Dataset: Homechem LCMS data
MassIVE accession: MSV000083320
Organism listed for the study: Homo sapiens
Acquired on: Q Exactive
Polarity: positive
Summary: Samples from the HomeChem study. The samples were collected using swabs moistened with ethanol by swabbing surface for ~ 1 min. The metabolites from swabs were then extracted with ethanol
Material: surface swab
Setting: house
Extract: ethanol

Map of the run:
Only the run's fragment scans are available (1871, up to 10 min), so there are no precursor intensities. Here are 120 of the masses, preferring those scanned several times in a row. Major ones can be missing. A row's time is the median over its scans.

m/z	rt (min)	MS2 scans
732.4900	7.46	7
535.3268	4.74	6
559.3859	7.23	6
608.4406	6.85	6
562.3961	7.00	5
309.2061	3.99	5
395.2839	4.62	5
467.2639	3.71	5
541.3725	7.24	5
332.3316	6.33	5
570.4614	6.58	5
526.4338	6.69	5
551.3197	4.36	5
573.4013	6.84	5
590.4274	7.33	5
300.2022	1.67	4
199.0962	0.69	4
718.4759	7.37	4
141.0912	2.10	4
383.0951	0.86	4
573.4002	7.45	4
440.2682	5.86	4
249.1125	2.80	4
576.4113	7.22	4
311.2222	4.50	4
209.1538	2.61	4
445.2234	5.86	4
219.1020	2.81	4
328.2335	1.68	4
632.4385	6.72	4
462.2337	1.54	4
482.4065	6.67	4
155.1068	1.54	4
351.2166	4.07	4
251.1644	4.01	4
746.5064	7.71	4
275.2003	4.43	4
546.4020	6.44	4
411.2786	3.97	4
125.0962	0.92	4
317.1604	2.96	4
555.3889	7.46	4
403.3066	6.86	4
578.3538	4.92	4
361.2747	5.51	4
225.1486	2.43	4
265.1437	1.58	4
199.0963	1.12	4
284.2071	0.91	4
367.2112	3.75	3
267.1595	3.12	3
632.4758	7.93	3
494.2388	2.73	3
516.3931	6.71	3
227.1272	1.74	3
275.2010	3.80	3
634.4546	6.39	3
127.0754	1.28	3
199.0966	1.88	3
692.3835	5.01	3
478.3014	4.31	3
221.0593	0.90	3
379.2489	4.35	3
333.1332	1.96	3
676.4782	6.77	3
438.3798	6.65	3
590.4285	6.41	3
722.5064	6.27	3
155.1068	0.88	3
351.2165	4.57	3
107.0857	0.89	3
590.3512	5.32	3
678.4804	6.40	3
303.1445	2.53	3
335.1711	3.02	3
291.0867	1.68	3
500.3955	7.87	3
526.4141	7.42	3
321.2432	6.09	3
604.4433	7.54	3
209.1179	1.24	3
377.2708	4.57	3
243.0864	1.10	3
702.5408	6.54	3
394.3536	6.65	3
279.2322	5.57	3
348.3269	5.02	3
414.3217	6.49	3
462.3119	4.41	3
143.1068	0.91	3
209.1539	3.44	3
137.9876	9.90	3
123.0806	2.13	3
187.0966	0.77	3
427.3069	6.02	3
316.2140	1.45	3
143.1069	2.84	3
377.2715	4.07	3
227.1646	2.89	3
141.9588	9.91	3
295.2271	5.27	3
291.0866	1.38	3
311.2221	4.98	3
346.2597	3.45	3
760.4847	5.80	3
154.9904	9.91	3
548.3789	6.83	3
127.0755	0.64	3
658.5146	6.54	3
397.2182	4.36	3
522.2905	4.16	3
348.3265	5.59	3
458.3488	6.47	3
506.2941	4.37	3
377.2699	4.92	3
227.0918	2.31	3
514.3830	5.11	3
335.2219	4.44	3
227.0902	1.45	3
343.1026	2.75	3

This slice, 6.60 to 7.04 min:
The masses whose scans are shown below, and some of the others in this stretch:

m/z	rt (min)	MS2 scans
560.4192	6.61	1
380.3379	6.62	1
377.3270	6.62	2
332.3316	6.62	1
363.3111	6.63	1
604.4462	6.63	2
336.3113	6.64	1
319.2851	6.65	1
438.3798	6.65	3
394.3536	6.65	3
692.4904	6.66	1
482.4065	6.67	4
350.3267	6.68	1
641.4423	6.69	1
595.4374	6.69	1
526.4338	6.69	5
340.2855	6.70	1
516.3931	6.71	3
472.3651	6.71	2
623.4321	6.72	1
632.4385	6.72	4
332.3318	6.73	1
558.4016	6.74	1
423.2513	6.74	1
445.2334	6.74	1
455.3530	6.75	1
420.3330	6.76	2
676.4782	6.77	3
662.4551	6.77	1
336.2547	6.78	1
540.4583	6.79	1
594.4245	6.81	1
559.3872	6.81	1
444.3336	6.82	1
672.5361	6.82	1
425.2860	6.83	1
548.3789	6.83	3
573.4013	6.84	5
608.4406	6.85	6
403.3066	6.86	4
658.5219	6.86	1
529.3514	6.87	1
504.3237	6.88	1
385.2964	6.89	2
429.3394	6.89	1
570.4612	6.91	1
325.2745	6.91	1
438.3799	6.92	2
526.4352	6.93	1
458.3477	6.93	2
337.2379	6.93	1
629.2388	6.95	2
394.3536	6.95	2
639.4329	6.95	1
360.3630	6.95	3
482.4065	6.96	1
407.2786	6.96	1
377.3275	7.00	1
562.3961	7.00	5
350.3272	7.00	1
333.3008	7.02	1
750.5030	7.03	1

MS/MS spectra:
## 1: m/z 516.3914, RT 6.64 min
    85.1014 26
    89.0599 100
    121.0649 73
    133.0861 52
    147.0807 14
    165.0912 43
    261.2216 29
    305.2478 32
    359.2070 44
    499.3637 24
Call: Tentatively CCCCCCCCCCc1ccc(OCCOCCOCCOCCOCCOCCO)cc1 or a related isomer (C28H50O7, [M+NH4]+). Likely class: Benzene and substituted derivatives.
Ranked candidates for C28H50O7 [M+NH4]+: CCCCCCCCCCc1ccc(OCCOCCOCCOCCOCCOCCO)cc1: 0.30; CCCCCCCC(C)(C)c1ccc(OCCOCCOCCOCCOCCOCCO)cc1 (in silico): 0.03; something else: 0.67
Fragment ions: 85.1014 = C6H13+; 121.0649 = C8H9O+; 147.0807 = C10H11O+; 165.0912 = C10H13O2+; 261.2216 = C18H29O+; 359.2070 = C18H31O7+ loss of C10H23N; 499.3637 = C28H51O7+ loss of NH3

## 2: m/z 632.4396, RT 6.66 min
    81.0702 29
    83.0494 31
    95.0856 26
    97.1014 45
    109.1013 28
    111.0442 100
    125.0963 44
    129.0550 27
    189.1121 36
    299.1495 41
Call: Likely formula C33H58O10 ([M+NH4]+, ion C33H62NO10+). This scan alone may not settle the call.
Ranked candidates for C33H58O10 [M+NH4]+: CCCCCCCCCc1ccc(OCCOCCOCCOCCOCCOCCOCCOCCOC(C)=O)cc1: 0.44; CCCCCCCCCc1ccc(OCCOCCOCCOCCOCCOCCOCCOCCOCC=O)cc1: 0.04; something else: 0.52
Fragment ions: 81.0702 = C6H9+; 83.0494 = C5H7O+; 95.0856 = C7H11+; 97.1014 = C7H13+; 109.1013 = C8H13+; 111.0442 = C6H7O2+; 129.0550 = C6H9O3+; 189.1121 = C9H17O4+; 299.1495 = C15H23O6+

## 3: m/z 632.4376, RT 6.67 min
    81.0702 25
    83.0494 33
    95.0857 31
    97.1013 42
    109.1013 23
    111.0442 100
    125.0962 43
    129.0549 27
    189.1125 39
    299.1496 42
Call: [M+NH4]+ of C33H58O10; best candidate, uncertain: CCCCCCCCCc1ccc(OCCOCCOCCOCCOCCOCCOCCOCCOC(C)=O)cc1. This scan alone may not settle the call.
Ranked candidates for C33H58O10 [M+NH4]+: CCCCCCCCCc1ccc(OCCOCCOCCOCCOCCOCCOCCOCCOC(C)=O)cc1: 0.56; CCCCCCCCCc1ccc(OCCOCCOCCOCCOCCOCCOCCOCCOCC=O)cc1: 0.04; something else: 0.40
Fragment ions: 81.0702 = C6H9+; 83.0494 = C5H7O+; 95.0857 = C7H11+; 97.1013 = C7H13+; 109.1013 = C8H13+; 111.0442 = C6H7O2+; 129.0549 = C6H9O3+; 189.1125 = C9H17O4+; 299.1496 = C15H23O6+

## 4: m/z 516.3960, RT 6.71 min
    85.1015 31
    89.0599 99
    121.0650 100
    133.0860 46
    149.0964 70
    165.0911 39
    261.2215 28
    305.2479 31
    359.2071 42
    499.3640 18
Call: Low-mass fragments fit 121.0650 C8H9O+, 89.0599 C4H9O2+, 85.1015 C6H13+.

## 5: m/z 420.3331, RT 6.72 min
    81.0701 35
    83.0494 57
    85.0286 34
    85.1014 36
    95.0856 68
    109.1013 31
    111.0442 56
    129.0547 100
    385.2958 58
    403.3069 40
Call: Tentatively Span 40, CCCCCCCCCCCCCCCC(=O)OCC(O)C1OCC(O)C1O or a related isomer (C22H42O6, [M+NH4]+). Likely class: Fatty Acyls.
Fragment ions: 81.0701 = C6H9+; 83.0494 = C5H7O+; 85.0286 = C4H5O2+; 85.1014 = C6H13+; 95.0856 = C7H11+; 109.1013 = C8H13+; 111.0442 = C6H7O2+; 129.0547 = C6H9O3+; 385.2958 = C22H41O5+ loss of H2O + NH3; 403.3069 = C22H43O6+ loss of NH3

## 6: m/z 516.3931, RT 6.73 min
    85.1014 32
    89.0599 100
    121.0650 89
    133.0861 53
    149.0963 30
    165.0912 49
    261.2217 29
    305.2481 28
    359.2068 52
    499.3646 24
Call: Tentatively CCCCCCCCCCc1ccc(OCCOCCOCCOCCOCCOCCO)cc1 or a related isomer (C28H50O7, [M+NH4]+).
Ranked candidates for C28H50O7 [M+NH4]+: CCCCCCCCCCc1ccc(OCCOCCOCCOCCOCCOCCO)cc1: 0.30; CCCCCCCC(C)(C)c1ccc(OCCOCCOCCOCCOCCOCCO)cc1 (in silico): 0.03; something else: 0.67
Fragment ions: 85.1014 = C6H13+; 121.0650 = C8H9O+; 165.0912 = C10H13O2+; 261.2217 = C18H29O+; 359.2068 = C18H31O7+ loss of C10H23N; 499.3646 = C28H51O7+ loss of NH3

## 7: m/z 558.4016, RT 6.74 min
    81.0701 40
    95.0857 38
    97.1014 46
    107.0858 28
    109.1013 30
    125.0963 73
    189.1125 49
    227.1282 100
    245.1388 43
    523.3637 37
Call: Best ion formula, uncertain: C30H56NO8+.
Fragment ions: 81.0701 = C6H9+; 95.0857 = C7H11+; 97.1014 = C7H13+; 107.0858 = C8H11+; 109.1013 = C8H13+; 189.1125 = C9H17O4+; 227.1282 = C12H19O4+; 245.1388 = C12H21O5+; 523.3637 = C30H51O7+ loss of H2O + NH3

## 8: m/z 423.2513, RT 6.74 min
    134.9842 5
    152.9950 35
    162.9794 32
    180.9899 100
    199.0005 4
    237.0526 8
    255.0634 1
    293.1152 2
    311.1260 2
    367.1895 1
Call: [M+H]+ of C20H39O7P; best candidate, uncertain: dibutyl 2-dibutoxyphosphorylbutanedioate, CCCCOC(=O)CC(C(=O)OCCCC)P(=O)(OCCCC)OCCCC. Likely class: Organic phosphonic acids and derivatives.
Ranked candidates for C20H39O7P [M+H]+: dibutyl 2-dibutoxyphosphorylbutanedioate, CCCCOC(=O)CC(C(=O)OCCCC)P(=O)(OCCCC)OCCCC: 0.64; something else: 0.36
Fragment ions: 134.9842 = C3H4O4P+; 152.9950 = C3H6O5P+; 162.9794 = C4H4O5P+; 180.9899 = C4H6O6P+; 199.0005 = C4H8O7P+; 237.0526 = C8H14O6P+ loss of C12H26O

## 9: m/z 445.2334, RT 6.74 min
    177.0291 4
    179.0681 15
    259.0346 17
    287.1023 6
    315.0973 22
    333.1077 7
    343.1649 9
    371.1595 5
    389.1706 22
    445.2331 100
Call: Comes out with scan 8, and the two masses fit one molecule, C20H39O7P, as [M+H]+ there and [M+Na]+ here. [M+Na]+ of C20H39O7P; best candidate, uncertain: dibutyl 2-dibutoxyphosphorylbutanedioate, CCCCOC(=O)CC(C(=O)OCCCC)P(=O)(OCCCC)OCCCC. Likely class: Organic phosphonic acids and derivatives.
Ranked candidates for C20H39O7P [M+Na]+: dibutyl 2-dibutoxyphosphorylbutanedioate, CCCCOC(=O)CC(C(=O)OCCCC)P(=O)(OCCCC)OCCCC: 0.54; CC(C)COC(=O)CC(C(=O)OCC(C)C)P(=O)(OCC(C)C)OCC(C)C (in silico): 0.06; something else: 0.40
Fragment ions: 177.0291 = C4H11NaO4P+; 179.0681 = C8H12NaO3+; 259.0346 = C8H13NaO6P+ loss of C12H26O; 287.1023 = C11H21NaO5P+ loss of C9H18O2; 315.0973 = C12H21NaO6P+ loss of C8H18O; 333.1077 = C12H23NaO7P+ loss of C8H16; 343.1649 = C15H29NaO5P+ loss of C5H10O2; 371.1595 = C16H29NaO6P+ loss of C4H10O; 389.1706 = C16H31NaO7P+ loss of C4H8; 445.2331 = precursor

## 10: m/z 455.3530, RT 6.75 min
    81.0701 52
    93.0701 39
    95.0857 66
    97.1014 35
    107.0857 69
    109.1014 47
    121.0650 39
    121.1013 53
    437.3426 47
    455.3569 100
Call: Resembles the [M+H]+ spectrum of Ergosterol peroxide (CC(C)C(C)C=CC(C)C1CCC2C1(C)CCC1C23C=CC2(CC(O)CCC12C)OO3, m/z 429.3363); the precursor differs by +C2H2. That gives C30H46O3 ([M+H]+). The scaffold is a hypothesis.
Fragment ions: 81.0701 = C6H9+; 93.0701 = C7H9+; 95.0857 = C7H11+; 97.1014 = C7H13+; 107.0857 = C8H11+; 109.1014 = C8H13+; 121.0650 = C8H9O+; 437.3426 = C30H45O2+ loss of H2O; 455.3569 = precursor

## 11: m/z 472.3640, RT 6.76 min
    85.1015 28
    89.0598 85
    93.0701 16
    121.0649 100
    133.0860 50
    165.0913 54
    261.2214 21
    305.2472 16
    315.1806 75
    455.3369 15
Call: Composition C26H50NO6+; not identified further. Likely class: Benzene and substituted derivatives.
Fragment ions: 85.1015 = C6H13+; 93.0701 = C7H9+; 121.0649 = C8H9O+; 165.0913 = C10H13O2+; 315.1806 = C16H27O6+ loss of C10H23N; 455.3369 = C26H47O6+ loss of NH3

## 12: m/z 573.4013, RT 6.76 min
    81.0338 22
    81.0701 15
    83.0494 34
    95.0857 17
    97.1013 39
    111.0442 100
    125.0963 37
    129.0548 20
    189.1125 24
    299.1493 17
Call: Likely formula C31H56O9 ([M+H]+, ion C31H57O9+).
Fragment ions: 81.0338 = C5H5O+; 81.0701 = C6H9+; 83.0494 = C5H7O+; 95.0857 = C7H11+; 97.1013 = C7H13+; 111.0442 = C6H7O2+; 129.0548 = C6H9O3+; 189.1125 = C9H17O4+; 299.1493 = C15H23O6+

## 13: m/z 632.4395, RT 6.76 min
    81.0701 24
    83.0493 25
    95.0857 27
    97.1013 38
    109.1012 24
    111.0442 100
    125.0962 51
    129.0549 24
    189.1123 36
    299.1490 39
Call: Likely formula C33H58O10 ([M+NH4]+, ion C33H62NO10+). This scan alone may not settle the call.
Ranked candidates for C33H58O10 [M+NH4]+: CCCCCCCCCc1ccc(OCCOCCOCCOCCOCCOCCOCCOCCOC(C)=O)cc1: 0.44; CCCCCCCCCc1ccc(OCCOCCOCCOCCOCCOCCOCCOCCOCC=O)cc1: 0.04; something else: 0.52
Fragment ions: 81.0701 = C6H9+; 83.0493 = C5H7O+; 95.0857 = C7H11+; 97.1013 = C7H13+; 109.1012 = C8H13+; 111.0442 = C6H7O2+; 129.0549 = C6H9O3+; 189.1123 = C9H17O4+; 299.1490 = C15H23O6+

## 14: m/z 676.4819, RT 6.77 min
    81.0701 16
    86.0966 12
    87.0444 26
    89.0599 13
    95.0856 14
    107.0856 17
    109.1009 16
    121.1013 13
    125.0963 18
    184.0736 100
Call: Candidate ion formulas, none certain: C36H70NO8S+ 0.71. If right, neutral C36H69NO8S, [M+H]+. If C36H70NO8S+: fragments: 109.1009 C8H13+, 107.0856 C8H11+, 95.0856 C7H11+, 87.0444 C4H7O2+, 86.0966 C5H12N+, 81.0701 C6H9+.

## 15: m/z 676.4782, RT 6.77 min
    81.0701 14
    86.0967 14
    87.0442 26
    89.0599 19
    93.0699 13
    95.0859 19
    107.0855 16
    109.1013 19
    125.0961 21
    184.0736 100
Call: Candidate ion formulas, none certain: C39H66NO8+ 0.52. If C39H66NO8+: assigned ions: 109.1013 C8H13+, 107.0855 C8H11+, 95.0859 C7H11+, 93.0699 C7H9+, 87.0442 C4H7O2+, 86.0967 C5H12N+, 81.0701 C6H9+.

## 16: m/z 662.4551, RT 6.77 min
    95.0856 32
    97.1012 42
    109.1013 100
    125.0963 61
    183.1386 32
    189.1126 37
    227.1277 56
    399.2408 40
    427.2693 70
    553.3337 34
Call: Low-mass fragments fit 109.1013 C8H13+, 97.1012 C7H13+, 95.0856 C7H11+.

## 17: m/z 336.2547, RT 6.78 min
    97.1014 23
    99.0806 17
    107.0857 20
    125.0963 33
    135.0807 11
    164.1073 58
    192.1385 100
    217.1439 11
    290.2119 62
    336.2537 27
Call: Likely formula C20H33NO3 ([M+H]+, ion C20H34NO3+).
Fragment ions: 97.1014 = C7H13+; 99.0806 = C6H11O+; 107.0857 = C8H11+; 164.1073 = C10H14NO+ loss of C10H20O2; 192.1385 = C12H18NO+ loss of C8H16O2; 290.2119 = C18H28NO2+ loss of C2H6O; 336.2537 = precursor

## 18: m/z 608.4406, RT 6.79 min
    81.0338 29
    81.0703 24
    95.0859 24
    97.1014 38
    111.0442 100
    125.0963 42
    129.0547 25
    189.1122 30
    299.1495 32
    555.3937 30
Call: Low-mass fragments fit 129.0547 C6H9O3+, 111.0442 C6H7O2+, 97.1014 C7H13+, 95.0859 C7H11+, 81.0703 C6H9+, 81.0338 C5H5O+. Candidate ion formulas, none certain: C35H59N3NaO4+ 0.09.

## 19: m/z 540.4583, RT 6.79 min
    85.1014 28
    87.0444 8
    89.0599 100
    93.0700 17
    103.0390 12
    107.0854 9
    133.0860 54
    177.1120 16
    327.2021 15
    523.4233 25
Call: Low-mass fragments fit 107.0854 C8H11+, 103.0390 C4H7O3+, 93.0700 C7H9+, 89.0599 C4H9O2+, 87.0444 C4H7O2+, 85.1014 C6H13+.

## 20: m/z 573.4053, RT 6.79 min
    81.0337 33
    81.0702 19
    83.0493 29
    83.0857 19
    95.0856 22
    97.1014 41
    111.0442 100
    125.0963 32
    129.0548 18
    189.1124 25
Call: Low-mass fragments fit 129.0548 C6H9O3+, 111.0442 C6H7O2+, 97.1014 C7H13+, 95.0856 C7H11+, 83.0857 C6H11+, 83.0493 C5H7O+, 81.0702 C6H9+, 81.0337 C5H5O+.

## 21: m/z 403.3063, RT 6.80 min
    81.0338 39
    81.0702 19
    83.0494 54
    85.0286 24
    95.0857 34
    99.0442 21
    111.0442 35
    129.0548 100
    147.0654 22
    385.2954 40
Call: Likely formula C22H42O6 ([M+H]+, ion C22H43O6+).
Ranked candidates: Span 40, CCCCCCCCCCCCCCCC(=O)OCC(O)C1OCC(O)C1O as [M+H]+: 0.28; CCCCCCCCCCCCCCCC(=O)OC(CO)C(O)C(O)C(O)CO as [M+H-H2O]+: 0.18; CCCCCCCCCCCCCCCC(=O)OC(C(O)CO)C(O)C(O)CO as [M+H-H2O]+: 0.18; 2,3,4,5,6-pentahydroxyhexyl hexadecanoate, CCCCCCCCCCCCCCCC(=O)OCC(O)C(O)C(O)C(O)CO as [M+H-H2O]+: 0.10; something else: 0.26
Fragment ions: 81.0338 = C5H5O+; 81.0702 = C6H9+; 83.0494 = C5H7O+; 85.0286 = C4H5O2+; 95.0857 = C7H11+; 99.0442 = C5H7O2+; 111.0442 = C6H7O2+; 129.0548 = C6H9O3+; 147.0654 = C6H11O4+; 385.2954 = C22H41O5+ loss of H2O

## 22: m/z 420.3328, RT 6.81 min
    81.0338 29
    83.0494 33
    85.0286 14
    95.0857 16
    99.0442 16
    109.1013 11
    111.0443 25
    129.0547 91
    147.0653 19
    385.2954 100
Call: Tentatively Span 40, CCCCCCCCCCCCCCCC(=O)OCC(O)C1OCC(O)C1O or a related isomer (C22H42O6, [M+NH4]+). Likely class: Fatty Acyls.
Fragment ions: 81.0338 = C5H5O+; 83.0494 = C5H7O+; 85.0286 = C4H5O2+; 95.0857 = C7H11+; 99.0442 = C5H7O2+; 109.1013 = C8H13+; 111.0443 = C6H7O2+; 129.0547 = C6H9O3+; 147.0653 = C6H11O4+; 385.2954 = C22H41O5+ loss of H2O + NH3

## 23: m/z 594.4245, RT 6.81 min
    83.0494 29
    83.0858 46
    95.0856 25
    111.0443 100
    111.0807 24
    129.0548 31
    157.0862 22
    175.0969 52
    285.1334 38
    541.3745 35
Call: Low-mass fragments fit 157.0862 C8H13O3+, 129.0548 C6H9O3+, 111.0807 C7H11O+, 111.0443 C6H7O2+, 95.0856 C7H11+, 83.0858 C6H11+, 83.0494 C5H7O+.

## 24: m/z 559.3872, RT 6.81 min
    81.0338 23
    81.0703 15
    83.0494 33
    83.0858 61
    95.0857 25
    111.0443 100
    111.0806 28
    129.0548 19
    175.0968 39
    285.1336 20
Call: Likely formula C30H54O9 ([M+H]+, ion C30H55O9+).
Fragment ions: 81.0338 = C5H5O+; 81.0703 = C6H9+; 83.0494 = C5H7O+; 83.0858 = C6H11+; 95.0857 = C7H11+; 111.0443 = C6H7O2+; 111.0806 = C7H11O+; 129.0548 = C6H9O3+; 175.0968 = C8H15O4+; 285.1336 = C14H21O6+

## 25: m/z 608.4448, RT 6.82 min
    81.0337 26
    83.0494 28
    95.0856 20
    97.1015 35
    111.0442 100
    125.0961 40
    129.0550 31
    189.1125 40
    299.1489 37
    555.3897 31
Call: Low-mass fragments fit 129.0550 C6H9O3+, 111.0442 C6H7O2+, 97.1015 C7H13+, 95.0856 C7H11+, 83.0494 C5H7O+, 81.0337 C5H5O+.

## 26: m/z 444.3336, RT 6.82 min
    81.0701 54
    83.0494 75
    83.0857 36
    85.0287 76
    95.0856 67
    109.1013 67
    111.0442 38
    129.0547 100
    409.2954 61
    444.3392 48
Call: Likely formula C24H42O6 ([M+NH4]+, ion C24H46NO6+). This scan alone may not settle the call.
Fragment ions: 81.0701 = C6H9+; 83.0494 = C5H7O+; 83.0857 = C6H11+; 85.0287 = C4H5O2+; 95.0856 = C7H11+; 109.1013 = C8H13+; 111.0442 = C6H7O2+; 129.0547 = C6H9O3+; 409.2954 = C24H41O5+ loss of H2O + NH3

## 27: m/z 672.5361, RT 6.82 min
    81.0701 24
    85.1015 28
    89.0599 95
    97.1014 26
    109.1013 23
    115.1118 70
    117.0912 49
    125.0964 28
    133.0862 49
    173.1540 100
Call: Low-mass fragments fit 173.1540 C10H21O2+, 117.0912 C6H13O2+, 115.1118 C7H15O+, 109.1013 C8H13+, 97.1014 C7H13+, 89.0599 C4H9O2+, 85.1015 C6H13+, 81.0701 C6H9+.

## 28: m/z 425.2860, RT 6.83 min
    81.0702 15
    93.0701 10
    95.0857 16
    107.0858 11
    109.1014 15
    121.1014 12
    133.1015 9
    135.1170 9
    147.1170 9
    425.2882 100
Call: Likely formula C22H42O6 ([M+Na]+, ion C22H42NaO6+). This ion alone may not settle the call.
Fragment ions: 81.0702 = C6H9+; 93.0701 = C7H9+; 95.0857 = C7H11+; 107.0858 = C8H11+; 109.1014 = C8H13+; 135.1170 = C10H15+; 147.1170 = C11H15+; 425.2882 = precursor

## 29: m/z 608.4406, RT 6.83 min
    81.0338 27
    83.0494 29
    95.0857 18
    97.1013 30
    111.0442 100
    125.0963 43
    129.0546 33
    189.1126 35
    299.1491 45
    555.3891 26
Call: Low-mass fragments fit 129.0546 C6H9O3+, 111.0442 C6H7O2+, 97.1013 C7H13+, 95.0857 C7H11+, 83.0494 C5H7O+, 81.0338 C5H5O+.

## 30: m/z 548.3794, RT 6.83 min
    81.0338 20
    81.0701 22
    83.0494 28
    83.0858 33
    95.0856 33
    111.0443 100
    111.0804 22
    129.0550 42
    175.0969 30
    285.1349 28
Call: Likely formula C28H50O9 ([M+NH4]+, ion C28H54NO9+).
Fragment ions: 81.0338 = C5H5O+; 81.0701 = C6H9+; 83.0494 = C5H7O+; 83.0858 = C6H11+; 95.0856 = C7H11+; 111.0443 = C6H7O2+; 111.0804 = C7H11O+; 129.0550 = C6H9O3+; 175.0969 = C8H15O4+

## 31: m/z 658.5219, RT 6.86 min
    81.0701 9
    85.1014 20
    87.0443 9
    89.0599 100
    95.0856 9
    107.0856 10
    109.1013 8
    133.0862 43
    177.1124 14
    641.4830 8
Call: Low-mass fragments fit 109.1013 C8H13+, 107.0856 C8H11+, 95.0856 C7H11+, 89.0599 C4H9O2+, 87.0443 C4H7O2+, 85.1014 C6H13+, 81.0701 C6H9+.

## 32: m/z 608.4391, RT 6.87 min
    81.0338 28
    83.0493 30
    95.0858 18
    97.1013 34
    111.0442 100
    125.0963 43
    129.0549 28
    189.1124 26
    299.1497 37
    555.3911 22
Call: Low-mass fragments fit 129.0549 C6H9O3+, 111.0442 C6H7O2+, 97.1013 C7H13+, 95.0858 C7H11+, 83.0493 C5H7O+, 81.0338 C5H5O+.

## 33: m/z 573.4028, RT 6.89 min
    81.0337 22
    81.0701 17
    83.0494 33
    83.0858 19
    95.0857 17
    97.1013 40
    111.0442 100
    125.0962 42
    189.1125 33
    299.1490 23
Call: Likely formula C31H56O9 ([M+H]+, ion C31H57O9+).
Fragment ions: 81.0337 = C5H5O+; 81.0701 = C6H9+; 83.0494 = C5H7O+; 83.0858 = C6H11+; 95.0857 = C7H11+; 97.1013 = C7H13+; 111.0442 = C6H7O2+; 189.1125 = C9H17O4+; 299.1490 = C15H23O6+

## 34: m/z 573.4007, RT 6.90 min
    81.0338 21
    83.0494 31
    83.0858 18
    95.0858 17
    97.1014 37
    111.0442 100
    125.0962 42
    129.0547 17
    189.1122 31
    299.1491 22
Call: Likely formula C31H56O9 ([M+H]+, ion C31H57O9+).
Fragment ions: 81.0338 = C5H5O+; 83.0494 = C5H7O+; 83.0858 = C6H11+; 95.0858 = C7H11+; 97.1014 = C7H13+; 111.0442 = C6H7O2+; 129.0547 = C6H9O3+; 189.1122 = C9H17O4+; 299.1491 = C15H23O6+

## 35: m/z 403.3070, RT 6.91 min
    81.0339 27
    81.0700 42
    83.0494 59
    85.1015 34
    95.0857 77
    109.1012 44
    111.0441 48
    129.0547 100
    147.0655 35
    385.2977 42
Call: Likely formula C22H42O6 ([M+H]+, ion C22H43O6+).
Ranked candidates: Span 40, CCCCCCCCCCCCCCCC(=O)OCC(O)C1OCC(O)C1O as [M+H]+: 0.28; CCCCCCCCCCCCCCCC(=O)OC(CO)C(O)C(O)C(O)CO as [M+H-H2O]+: 0.18; CCCCCCCCCCCCCCCC(=O)OC(C(O)CO)C(O)C(O)CO as [M+H-H2O]+: 0.18; 2,3,4,5,6-pentahydroxyhexyl hexadecanoate, CCCCCCCCCCCCCCCC(=O)OCC(O)C(O)C(O)C(O)CO as [M+H-H2O]+: 0.10; something else: 0.26
Fragment ions: 81.0339 = C5H5O+; 81.0700 = C6H9+; 83.0494 = C5H7O+; 85.1015 = C6H13+; 95.0857 = C7H11+; 109.1012 = C8H13+; 111.0441 = C6H7O2+; 129.0547 = C6H9O3+; 147.0655 = C6H11O4+

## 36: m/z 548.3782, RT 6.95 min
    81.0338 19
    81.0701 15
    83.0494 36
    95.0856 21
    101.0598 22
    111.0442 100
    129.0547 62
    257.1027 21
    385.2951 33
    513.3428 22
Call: Low-mass fragments fit 129.0547 C6H9O3+, 111.0442 C6H7O2+, 101.0598 C5H9O2+, 95.0856 C7H11+, 83.0494 C5H7O+, 81.0701 C6H9+, 81.0338 C5H5O+. Candidate ion formulas, none certain: C28H54NO9+ 0.26.

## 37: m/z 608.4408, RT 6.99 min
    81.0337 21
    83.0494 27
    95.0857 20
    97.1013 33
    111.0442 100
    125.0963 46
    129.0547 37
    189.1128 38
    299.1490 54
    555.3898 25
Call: Low-mass fragments fit 129.0547 C6H9O3+, 111.0442 C6H7O2+, 97.1013 C7H13+, 95.0857 C7H11+, 83.0494 C5H7O+, 81.0337 C5H5O+.

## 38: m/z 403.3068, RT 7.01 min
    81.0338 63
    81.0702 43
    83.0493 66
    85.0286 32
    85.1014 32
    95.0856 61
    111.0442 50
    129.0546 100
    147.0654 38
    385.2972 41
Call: Likely formula C22H42O6 ([M+H]+, ion C22H43O6+).
Ranked candidates: Span 40, CCCCCCCCCCCCCCCC(=O)OCC(O)C1OCC(O)C1O as [M+H]+: 0.28; CCCCCCCCCCCCCCCC(=O)OC(CO)C(O)C(O)C(O)CO as [M+H-H2O]+: 0.18; CCCCCCCCCCCCCCCC(=O)OC(C(O)CO)C(O)C(O)CO as [M+H-H2O]+: 0.18; 2,3,4,5,6-pentahydroxyhexyl hexadecanoate, CCCCCCCCCCCCCCCC(=O)OCC(O)C(O)C(O)C(O)CO as [M+H-H2O]+: 0.10; something else: 0.26
Fragment ions: 81.0338 = C5H5O+; 81.0702 = C6H9+; 83.0493 = C5H7O+; 85.0286 = C4H5O2+; 85.1014 = C6H13+; 95.0856 = C7H11+; 111.0442 = C6H7O2+; 129.0546 = C6H9O3+; 147.0654 = C6H11O4+

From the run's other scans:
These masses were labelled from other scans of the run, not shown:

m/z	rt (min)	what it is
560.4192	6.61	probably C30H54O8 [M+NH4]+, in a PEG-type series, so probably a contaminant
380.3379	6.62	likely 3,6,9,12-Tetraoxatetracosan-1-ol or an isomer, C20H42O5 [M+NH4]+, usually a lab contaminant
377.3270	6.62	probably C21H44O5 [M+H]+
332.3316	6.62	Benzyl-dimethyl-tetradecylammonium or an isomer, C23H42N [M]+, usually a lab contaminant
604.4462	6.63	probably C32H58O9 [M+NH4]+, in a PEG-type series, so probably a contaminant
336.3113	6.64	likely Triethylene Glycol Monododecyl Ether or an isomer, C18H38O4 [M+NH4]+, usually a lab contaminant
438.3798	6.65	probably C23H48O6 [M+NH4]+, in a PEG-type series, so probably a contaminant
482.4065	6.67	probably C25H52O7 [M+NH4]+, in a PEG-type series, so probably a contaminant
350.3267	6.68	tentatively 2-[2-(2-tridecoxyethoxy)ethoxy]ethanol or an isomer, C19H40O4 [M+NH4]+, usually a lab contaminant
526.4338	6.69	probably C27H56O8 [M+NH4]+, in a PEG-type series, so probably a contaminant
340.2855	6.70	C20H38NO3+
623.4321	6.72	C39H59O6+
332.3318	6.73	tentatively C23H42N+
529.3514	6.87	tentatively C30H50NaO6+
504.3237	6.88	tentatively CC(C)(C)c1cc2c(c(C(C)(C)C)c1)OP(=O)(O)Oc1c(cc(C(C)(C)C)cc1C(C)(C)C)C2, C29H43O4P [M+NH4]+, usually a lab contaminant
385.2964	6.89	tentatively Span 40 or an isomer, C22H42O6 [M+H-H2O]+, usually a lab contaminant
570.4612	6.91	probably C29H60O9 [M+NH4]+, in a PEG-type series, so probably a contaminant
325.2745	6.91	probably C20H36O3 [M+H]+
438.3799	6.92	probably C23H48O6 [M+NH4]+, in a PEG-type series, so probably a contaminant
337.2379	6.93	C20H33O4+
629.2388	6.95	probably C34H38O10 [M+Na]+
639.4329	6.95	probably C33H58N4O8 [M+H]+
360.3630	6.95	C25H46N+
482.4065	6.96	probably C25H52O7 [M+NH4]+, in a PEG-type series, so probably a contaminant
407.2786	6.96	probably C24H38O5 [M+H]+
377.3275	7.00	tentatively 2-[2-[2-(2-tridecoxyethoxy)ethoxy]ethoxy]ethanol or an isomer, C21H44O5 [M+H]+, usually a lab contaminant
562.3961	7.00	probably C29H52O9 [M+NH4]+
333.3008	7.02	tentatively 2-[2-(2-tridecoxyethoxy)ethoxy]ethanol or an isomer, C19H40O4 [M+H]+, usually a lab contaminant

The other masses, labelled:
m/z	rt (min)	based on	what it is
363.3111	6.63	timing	probably [M+H]+ of the molecule that gives 380.3379 (likely 3,6,9,12-Tetraoxatetracosan-1-ol or an isomer), usually a lab contaminant
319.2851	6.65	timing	probably [M+H]+ of the molecule that gives 336.3113 (likely Triethylene Glycol Monododecyl Ether or an isomer), usually a lab contaminant
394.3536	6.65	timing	probably [M+NH4]+ of the molecule that gives 377.3270 (C21H44O5)
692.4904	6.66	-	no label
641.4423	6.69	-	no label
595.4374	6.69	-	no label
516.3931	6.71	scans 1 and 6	tentatively CCCCCCCCCCc1ccc(OCCOCCOCCOCCOCCOCCO)cc1 or an isomer, C28H50O7 [M+NH4]+, usually a lab contaminant
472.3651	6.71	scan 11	C26H50NO6+, in a PEG-type series, so probably a contaminant
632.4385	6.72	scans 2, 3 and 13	tentatively CCCCCCCCCc1ccc(OCCOCCOCCOCCOCCOCCOCCOCCOC(C)=O)cc1, C33H58O10 [M+NH4]+, usually a lab contaminant
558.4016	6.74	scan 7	tentatively C30H56NO8+
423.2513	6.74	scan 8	tentatively dibutyl 2-dibutoxyphosphorylbutanedioate, C20H39O7P [M+H]+, usually a lab contaminant
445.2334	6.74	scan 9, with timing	probably [M+Na]+ of the molecule that gives 423.2513 (tentatively dibutyl 2-dibutoxyphosphorylbutanedioate), usually a lab contaminant
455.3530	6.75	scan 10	probably C30H46O3 [M+H]+
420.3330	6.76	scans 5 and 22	tentatively Span 40 or an isomer, C22H42O6 [M+NH4]+, usually a lab contaminant
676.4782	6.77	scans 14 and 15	no label
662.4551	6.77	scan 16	no label
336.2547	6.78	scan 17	probably C20H33NO3 [M+H]+
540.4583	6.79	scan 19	no label
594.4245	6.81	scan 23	no label
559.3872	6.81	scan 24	probably C30H54O9 [M+H]+
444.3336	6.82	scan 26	probably C24H42O6 [M+NH4]+
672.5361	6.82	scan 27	no label
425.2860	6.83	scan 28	probably C22H42O6 [M+Na]+
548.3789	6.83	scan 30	probably C28H50O9 [M+NH4]+
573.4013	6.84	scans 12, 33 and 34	probably C31H56O9 [M+H]+
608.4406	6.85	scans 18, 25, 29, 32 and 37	no label
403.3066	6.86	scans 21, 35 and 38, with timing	probably [M+H]+ of the molecule that gives 385.2964 (tentatively Span 40 or an isomer), usually a lab contaminant
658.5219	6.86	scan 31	no label
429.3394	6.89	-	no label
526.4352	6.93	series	probably a PEG-type polymer or detergent, one of a series 44.026 Da apart in neutral mass
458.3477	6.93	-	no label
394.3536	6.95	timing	probably [M+NH4]+ of the molecule that gives 377.3275 (C21H44O5), usually a lab contaminant
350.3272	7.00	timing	probably [M+NH4]+ of the molecule that gives 333.3008 (tentatively 2-[2-(2-tridecoxyethoxy)ethoxy]ethanol or an isomer), usually a lab contaminant
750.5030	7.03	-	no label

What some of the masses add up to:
- At 6.62 min, 2 masses probably come from one molecule, likely 3,6,9,12-Tetraoxatetracosan-1-ol or an isomer (C20H42O5), usually a lab contaminant: 380.3379 [M+NH4]+ and 363.3111 [M+H]+.
- At 6.62 min, 2 masses probably come from one molecule, C21H44O5: 377.3270 [M+H]+ and 394.3536 [M+NH4]+.
- At 6.64 min, 2 masses probably come from one molecule, likely Triethylene Glycol Monododecyl Ether or an isomer (C18H38O4), usually a lab contaminant: 336.3113 [M+NH4]+ and 319.2851 [M+H]+.
- At 6.74 min, 2 masses probably come from one molecule, tentatively dibutyl 2-dibutoxyphosphorylbutanedioate (C20H39O7P), usually a lab contaminant: 423.2513 [M+H]+ and 445.2334 [M+Na]+.
- At 6.89 min, 2 masses probably come from one molecule, tentatively Span 40 or an isomer (C22H42O6), usually a lab contaminant: 385.2964 [M+H-H2O]+ and 403.3066 [M+H]+.
- At 7.00 min, 2 masses probably come from one molecule, tentatively 2-[2-[2-(2-tridecoxyethoxy)ethoxy]ethoxy]ethanol or an isomer (C21H44O5), usually a lab contaminant: 377.3275 [M+H]+ and 394.3536 [M+NH4]+.
- At 7.02 min, 2 masses probably come from one molecule, tentatively 2-[2-(2-tridecoxyethoxy)ethoxy]ethanol or an isomer (C19H40O4), usually a lab contaminant: 333.3008 [M+H]+ and 350.3272 [M+NH4]+.